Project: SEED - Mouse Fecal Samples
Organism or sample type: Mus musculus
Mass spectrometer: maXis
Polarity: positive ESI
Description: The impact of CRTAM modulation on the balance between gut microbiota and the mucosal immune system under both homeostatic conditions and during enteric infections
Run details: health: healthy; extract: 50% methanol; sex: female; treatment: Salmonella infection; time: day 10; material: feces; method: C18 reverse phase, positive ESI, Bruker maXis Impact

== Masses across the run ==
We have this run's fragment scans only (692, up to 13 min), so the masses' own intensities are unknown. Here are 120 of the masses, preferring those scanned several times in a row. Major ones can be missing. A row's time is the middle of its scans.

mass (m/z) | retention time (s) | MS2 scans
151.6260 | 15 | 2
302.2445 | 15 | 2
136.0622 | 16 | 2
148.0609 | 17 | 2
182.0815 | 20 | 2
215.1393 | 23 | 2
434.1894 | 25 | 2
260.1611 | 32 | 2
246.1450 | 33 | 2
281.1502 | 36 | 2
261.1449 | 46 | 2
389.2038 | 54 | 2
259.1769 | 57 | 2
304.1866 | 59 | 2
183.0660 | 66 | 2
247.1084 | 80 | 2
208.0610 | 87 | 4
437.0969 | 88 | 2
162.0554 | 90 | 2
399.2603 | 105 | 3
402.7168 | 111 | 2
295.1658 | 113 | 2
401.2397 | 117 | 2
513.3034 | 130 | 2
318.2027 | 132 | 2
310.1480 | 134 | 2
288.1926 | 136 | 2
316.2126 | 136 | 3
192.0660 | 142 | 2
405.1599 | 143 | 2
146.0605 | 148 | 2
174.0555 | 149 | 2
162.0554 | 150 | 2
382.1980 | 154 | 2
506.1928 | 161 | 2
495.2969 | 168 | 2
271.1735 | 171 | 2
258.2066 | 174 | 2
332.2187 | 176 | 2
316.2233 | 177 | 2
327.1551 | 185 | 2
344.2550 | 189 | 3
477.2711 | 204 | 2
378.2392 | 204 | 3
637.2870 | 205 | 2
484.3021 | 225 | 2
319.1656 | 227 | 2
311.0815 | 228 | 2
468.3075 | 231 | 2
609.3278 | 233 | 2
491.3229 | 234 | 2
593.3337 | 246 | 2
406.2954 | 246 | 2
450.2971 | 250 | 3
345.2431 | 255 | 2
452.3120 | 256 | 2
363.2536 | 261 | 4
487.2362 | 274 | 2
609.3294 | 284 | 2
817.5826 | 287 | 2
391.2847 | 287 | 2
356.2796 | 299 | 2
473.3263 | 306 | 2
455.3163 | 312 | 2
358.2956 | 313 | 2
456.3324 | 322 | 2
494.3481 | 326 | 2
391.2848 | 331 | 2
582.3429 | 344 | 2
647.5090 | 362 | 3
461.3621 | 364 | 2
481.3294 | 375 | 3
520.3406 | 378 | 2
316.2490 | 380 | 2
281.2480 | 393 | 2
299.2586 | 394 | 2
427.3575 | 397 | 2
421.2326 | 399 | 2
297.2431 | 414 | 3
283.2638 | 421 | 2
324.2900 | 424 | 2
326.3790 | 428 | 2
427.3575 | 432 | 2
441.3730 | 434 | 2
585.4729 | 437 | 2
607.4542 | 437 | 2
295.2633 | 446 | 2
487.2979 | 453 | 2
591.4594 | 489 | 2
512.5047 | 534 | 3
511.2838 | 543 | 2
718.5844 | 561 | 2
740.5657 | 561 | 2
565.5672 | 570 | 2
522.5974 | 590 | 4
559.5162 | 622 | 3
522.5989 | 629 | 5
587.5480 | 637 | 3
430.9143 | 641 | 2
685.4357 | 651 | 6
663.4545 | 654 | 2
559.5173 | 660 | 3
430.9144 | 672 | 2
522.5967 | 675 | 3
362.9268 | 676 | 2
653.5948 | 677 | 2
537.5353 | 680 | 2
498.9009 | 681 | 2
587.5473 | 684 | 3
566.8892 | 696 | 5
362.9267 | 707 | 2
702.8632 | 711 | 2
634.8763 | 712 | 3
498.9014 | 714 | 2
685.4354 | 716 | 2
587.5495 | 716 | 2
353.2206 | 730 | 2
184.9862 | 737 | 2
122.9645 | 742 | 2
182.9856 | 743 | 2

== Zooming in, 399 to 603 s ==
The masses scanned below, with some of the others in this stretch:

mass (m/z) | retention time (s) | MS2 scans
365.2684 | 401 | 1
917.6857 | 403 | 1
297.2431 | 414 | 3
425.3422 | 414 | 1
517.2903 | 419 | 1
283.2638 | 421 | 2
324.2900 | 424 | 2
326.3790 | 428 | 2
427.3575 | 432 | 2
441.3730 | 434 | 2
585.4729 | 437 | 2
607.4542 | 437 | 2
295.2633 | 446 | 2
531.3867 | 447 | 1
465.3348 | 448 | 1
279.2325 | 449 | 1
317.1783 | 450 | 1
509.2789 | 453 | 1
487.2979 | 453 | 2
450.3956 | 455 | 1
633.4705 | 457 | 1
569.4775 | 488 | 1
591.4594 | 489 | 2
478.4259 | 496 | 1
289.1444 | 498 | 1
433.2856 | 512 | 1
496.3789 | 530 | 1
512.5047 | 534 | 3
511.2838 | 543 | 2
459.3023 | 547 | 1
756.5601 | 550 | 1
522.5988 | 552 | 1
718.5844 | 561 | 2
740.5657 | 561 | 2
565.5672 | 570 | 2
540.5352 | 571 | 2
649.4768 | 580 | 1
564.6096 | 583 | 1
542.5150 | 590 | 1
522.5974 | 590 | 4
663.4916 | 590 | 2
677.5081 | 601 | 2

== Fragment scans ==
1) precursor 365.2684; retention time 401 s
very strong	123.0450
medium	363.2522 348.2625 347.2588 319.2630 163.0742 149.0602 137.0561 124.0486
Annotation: Ion C22H37O4+, likely [M+H]+ of C22H36O4; structure open.
Peak assignments:
- m/z 123.0450 C7H7O2+
- m/z 149.0602 C9H9O2+
- m/z 347.2588 C22H35O3+ (loss of H2O)

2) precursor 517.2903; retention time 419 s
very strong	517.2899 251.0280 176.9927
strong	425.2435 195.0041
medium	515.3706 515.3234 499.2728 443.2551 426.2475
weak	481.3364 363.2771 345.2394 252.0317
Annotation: A weak lead: LPG O-18:2, C24H47O8P, [M+Na]+.
Peak assignments:
- m/z 176.9927 C3H7NaO5P+
- m/z 195.0041 C3H9NaO6P+
- m/z 425.2435 C21H39NaO5P+ (loss of C3H8O3)
- m/z 443.2551 C21H41NaO6P+ (loss of C3H6O2)
- m/z 517.2899 precursor

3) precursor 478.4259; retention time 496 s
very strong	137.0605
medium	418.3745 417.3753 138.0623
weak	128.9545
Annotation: Candidate ion formulas, none certain: C30H56NO3+, score 0.67. Top candidate: [M+H]+ of C30H55NO3. Under C30H56NO3+: fragment formulas: 417.3753 C28H49O2+, 137.0605 C8H9O2+. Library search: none.

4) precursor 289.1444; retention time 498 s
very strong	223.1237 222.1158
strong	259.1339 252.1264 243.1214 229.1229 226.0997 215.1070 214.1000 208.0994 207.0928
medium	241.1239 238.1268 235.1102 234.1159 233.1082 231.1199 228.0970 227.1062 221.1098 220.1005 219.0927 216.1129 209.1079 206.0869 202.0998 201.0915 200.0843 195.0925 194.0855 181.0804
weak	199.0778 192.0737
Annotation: Mass differences fit CH2O to 259.1339, C2H4O2 to 229.1229. Formula: undetermined. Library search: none.

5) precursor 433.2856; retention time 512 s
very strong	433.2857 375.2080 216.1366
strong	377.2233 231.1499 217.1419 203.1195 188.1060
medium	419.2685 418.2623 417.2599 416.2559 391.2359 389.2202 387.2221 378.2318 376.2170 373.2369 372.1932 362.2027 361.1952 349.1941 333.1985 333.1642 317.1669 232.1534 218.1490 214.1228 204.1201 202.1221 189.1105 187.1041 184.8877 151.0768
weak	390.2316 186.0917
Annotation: The ion is C28H37N2O2+. A better scan would help confirm this.

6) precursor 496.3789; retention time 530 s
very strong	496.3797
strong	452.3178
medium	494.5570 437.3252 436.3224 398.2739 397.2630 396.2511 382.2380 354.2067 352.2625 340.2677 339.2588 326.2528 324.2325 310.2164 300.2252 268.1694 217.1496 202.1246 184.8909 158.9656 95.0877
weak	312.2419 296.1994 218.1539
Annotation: Ion formula probably C32H50NO3+.

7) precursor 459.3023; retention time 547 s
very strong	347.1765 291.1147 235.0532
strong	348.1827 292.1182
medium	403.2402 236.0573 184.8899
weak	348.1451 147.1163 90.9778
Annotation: Ion C28H44O3P+, likely [M+H]+ of C28H43O3P; structure open. Class: Benzene and substituted derivatives.
Peak assignments:
- m/z 235.0532 C12H12O3P+
- m/z 291.1147 C16H20O3P+ (loss of C12H24)
- m/z 403.2402 C24H36O3P+ (loss of C4H8)
Chance of each structure for C28H43O3P [M+H]+:
- bis(2,4-ditert-butylphenyl) hydrogen phosphite, CC(C)(C)c1ccc(OP(O)Oc2ccc(C(C)(C)C)cc2C(C)(C)C)c(C(C)(C)C)c1 (49%)
- bis(3,5-ditert-butylphenyl) hydrogen phosphite, CC(C)(C)c1cc(OP(O)Oc2cc(C(C)(C)C)cc(C(C)(C)C)c2)cc(C(C)(C)C)c1 (3%)
- bis(3,4-ditert-butylphenyl) hydrogen phosphite, CC(C)(C)c1ccc(OP(O)Oc2ccc(C(C)(C)C)c(C(C)(C)C)c2)cc1C(C)(C)C (3%)
- none of these (45%)

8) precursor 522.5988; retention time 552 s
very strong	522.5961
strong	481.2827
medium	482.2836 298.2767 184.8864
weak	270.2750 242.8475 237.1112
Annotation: Ion formula probably C36H76N+.

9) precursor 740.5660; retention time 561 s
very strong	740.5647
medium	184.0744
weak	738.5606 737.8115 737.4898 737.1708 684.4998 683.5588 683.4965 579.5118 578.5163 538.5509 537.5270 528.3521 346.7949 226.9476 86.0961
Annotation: By mass alone: 86.0961 C5H12N+. Candidate ion formulas, none certain: C40H79NNaO9+, score 0.38. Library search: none.

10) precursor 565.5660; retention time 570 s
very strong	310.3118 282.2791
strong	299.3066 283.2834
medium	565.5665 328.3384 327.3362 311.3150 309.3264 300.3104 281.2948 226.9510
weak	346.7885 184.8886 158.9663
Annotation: Ion formula probably C36H73N2O2+. The call may need more than this one scan.
Peak assignments:
- m/z 282.2791 C18H36NO+
- m/z 299.3066 C18H39N2O+
- m/z 309.3264 C20H41N2+
- m/z 310.3118 C20H40NO+
- m/z 565.5665 precursor
Chance of each structure for C36H72N2O2 [M+H]+:
- N-[2-(hexadecanoylamino)ethyl]octadecanamide, CCCCCCCCCCCCCCCCCC(=O)NCCNC(=O)CCCCCCCCCCCCCCC (10%)
- CCCCCCCCCCCCCCCC(=O)NCCN(CC)C(=O)CCCCCCCCCCCCCCC (in silico) (4%)
- none of these (86%)

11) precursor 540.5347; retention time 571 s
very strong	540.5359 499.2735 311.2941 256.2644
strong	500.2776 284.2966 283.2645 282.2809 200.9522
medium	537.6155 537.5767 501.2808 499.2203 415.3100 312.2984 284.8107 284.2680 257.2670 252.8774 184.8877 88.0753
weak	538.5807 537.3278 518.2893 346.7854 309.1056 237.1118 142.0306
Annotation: The ion is C34H70NO3+. A better scan would help confirm this.

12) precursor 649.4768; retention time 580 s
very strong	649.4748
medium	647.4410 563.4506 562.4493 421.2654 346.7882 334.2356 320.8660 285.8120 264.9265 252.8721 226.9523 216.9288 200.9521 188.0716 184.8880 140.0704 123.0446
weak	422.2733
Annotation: The ion is C35H66N2NaO7+. A better scan would help confirm this.

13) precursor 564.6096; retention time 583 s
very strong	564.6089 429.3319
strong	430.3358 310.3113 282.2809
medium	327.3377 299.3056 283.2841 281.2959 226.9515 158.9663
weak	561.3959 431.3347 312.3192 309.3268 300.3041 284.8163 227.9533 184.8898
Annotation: Likely inorganic or metal-containing ion. A better scan would help confirm this.

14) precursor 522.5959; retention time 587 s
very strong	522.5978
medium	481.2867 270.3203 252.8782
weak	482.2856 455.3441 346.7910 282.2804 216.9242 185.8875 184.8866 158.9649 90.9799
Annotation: Ion formula probably C36H76N+. A better scan would help confirm this.

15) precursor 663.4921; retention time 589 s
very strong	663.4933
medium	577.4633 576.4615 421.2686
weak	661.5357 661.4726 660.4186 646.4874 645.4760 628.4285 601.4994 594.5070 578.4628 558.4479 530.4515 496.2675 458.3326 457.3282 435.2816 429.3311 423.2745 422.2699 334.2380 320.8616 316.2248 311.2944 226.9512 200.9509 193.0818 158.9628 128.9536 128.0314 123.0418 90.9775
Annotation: Tentatively Topostin D (D640), CCCCCCCCCCCCCC(CC(=O)NCC(=O)NC(CO)C(=O)O)OC(=O)CCCCCCCCCCCC(C)C or a related isomer (C36H68N2O7, [M+Na]+). Class: Carboxylic acids and derivatives. A better scan would help confirm this.
Peak assignments:
- m/z 123.0418 C5H8NaO2+
- m/z 128.0314 C3H7NNaO3+
- m/z 193.0818 C6H13N2O5+
- m/z 311.2944 C20H39O2+
- m/z 316.2248 C18H31NNaO2+
- m/z 334.2380 C20H32NO3+
- m/z 421.2686 C21H38N2NaO5+
- m/z 429.3311 C21H46N2NaO5+
- m/z 457.3282 C24H45N2O6+
- m/z 576.4615 C33H63NNaO5+ (loss of C3H5NO2)
- m/z 663.4933 precursor

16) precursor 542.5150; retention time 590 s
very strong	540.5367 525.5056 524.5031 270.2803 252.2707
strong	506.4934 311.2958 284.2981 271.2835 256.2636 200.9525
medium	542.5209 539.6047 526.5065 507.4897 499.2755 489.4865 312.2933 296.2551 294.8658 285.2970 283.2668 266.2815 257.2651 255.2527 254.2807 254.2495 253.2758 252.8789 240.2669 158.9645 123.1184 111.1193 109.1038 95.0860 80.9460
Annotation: The ion is C33H68NO4+. A better scan would help confirm this.

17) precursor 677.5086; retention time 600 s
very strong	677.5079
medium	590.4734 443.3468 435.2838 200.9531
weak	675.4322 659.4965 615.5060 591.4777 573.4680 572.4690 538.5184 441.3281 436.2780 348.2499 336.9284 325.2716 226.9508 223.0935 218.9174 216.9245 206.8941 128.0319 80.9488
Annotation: The ion is C37H70N2NaO7+. A better scan would help confirm this.

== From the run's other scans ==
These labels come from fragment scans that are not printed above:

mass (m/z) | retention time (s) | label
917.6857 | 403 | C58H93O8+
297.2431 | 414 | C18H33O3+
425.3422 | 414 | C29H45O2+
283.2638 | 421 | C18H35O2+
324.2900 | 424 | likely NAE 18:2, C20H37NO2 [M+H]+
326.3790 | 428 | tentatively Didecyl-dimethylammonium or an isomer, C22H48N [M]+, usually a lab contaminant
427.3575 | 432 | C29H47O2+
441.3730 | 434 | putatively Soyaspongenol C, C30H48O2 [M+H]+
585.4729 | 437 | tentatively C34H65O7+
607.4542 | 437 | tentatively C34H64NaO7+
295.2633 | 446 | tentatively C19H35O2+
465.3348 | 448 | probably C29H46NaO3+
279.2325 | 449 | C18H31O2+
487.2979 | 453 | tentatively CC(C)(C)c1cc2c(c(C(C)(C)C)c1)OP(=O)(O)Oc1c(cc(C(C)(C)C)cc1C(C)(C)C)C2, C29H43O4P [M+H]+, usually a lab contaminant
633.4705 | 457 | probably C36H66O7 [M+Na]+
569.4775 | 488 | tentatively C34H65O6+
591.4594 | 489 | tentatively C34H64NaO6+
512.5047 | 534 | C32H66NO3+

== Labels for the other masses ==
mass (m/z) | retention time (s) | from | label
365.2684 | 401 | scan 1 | probably C22H36O4 [M+H]+
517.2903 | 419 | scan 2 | tentatively LPG O-18:2, C24H47O8P [M+Na]+
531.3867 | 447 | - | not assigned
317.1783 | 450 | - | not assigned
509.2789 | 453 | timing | probably [M+Na]+ of the molecule that gives 487.2979 (C29H43O4P), usually a lab contaminant
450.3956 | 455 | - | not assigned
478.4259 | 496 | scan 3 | not assigned
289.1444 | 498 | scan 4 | not assigned
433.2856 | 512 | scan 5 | probably C28H37N2O2+
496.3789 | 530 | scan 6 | tentatively C32H50NO3+
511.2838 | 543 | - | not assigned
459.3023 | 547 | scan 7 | probably C28H43O3P [M+H]+
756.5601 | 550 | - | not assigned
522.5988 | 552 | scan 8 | tentatively C36H76N+
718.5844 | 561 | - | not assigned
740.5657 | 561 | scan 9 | not assigned
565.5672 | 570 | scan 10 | tentatively C36H73N2O2+
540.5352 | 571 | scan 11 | probably C34H70NO3+
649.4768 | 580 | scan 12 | probably C35H66N2NaO7+
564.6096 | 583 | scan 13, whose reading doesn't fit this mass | not assigned
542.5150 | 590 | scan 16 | probably C33H68NO4+
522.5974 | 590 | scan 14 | tentatively C36H76N+
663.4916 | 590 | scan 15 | tentatively Topostin D (D640) or an isomer, C36H68N2O7 [M+Na]+
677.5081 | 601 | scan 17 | probably C37H70N2NaO7+

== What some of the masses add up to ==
- At 453 s, 2 masses probably come from one molecule, tentatively CC(C)(C)c1cc2c(c(C(C)(C)C)c1)OP(=O)(O)Oc1c(cc(C(C)(C)C)cc1C(C)(C)C)C2 (C29H43O4P), usually a lab contaminant: 487.2979 [M+H]+ and 509.2789 [M+Na]+.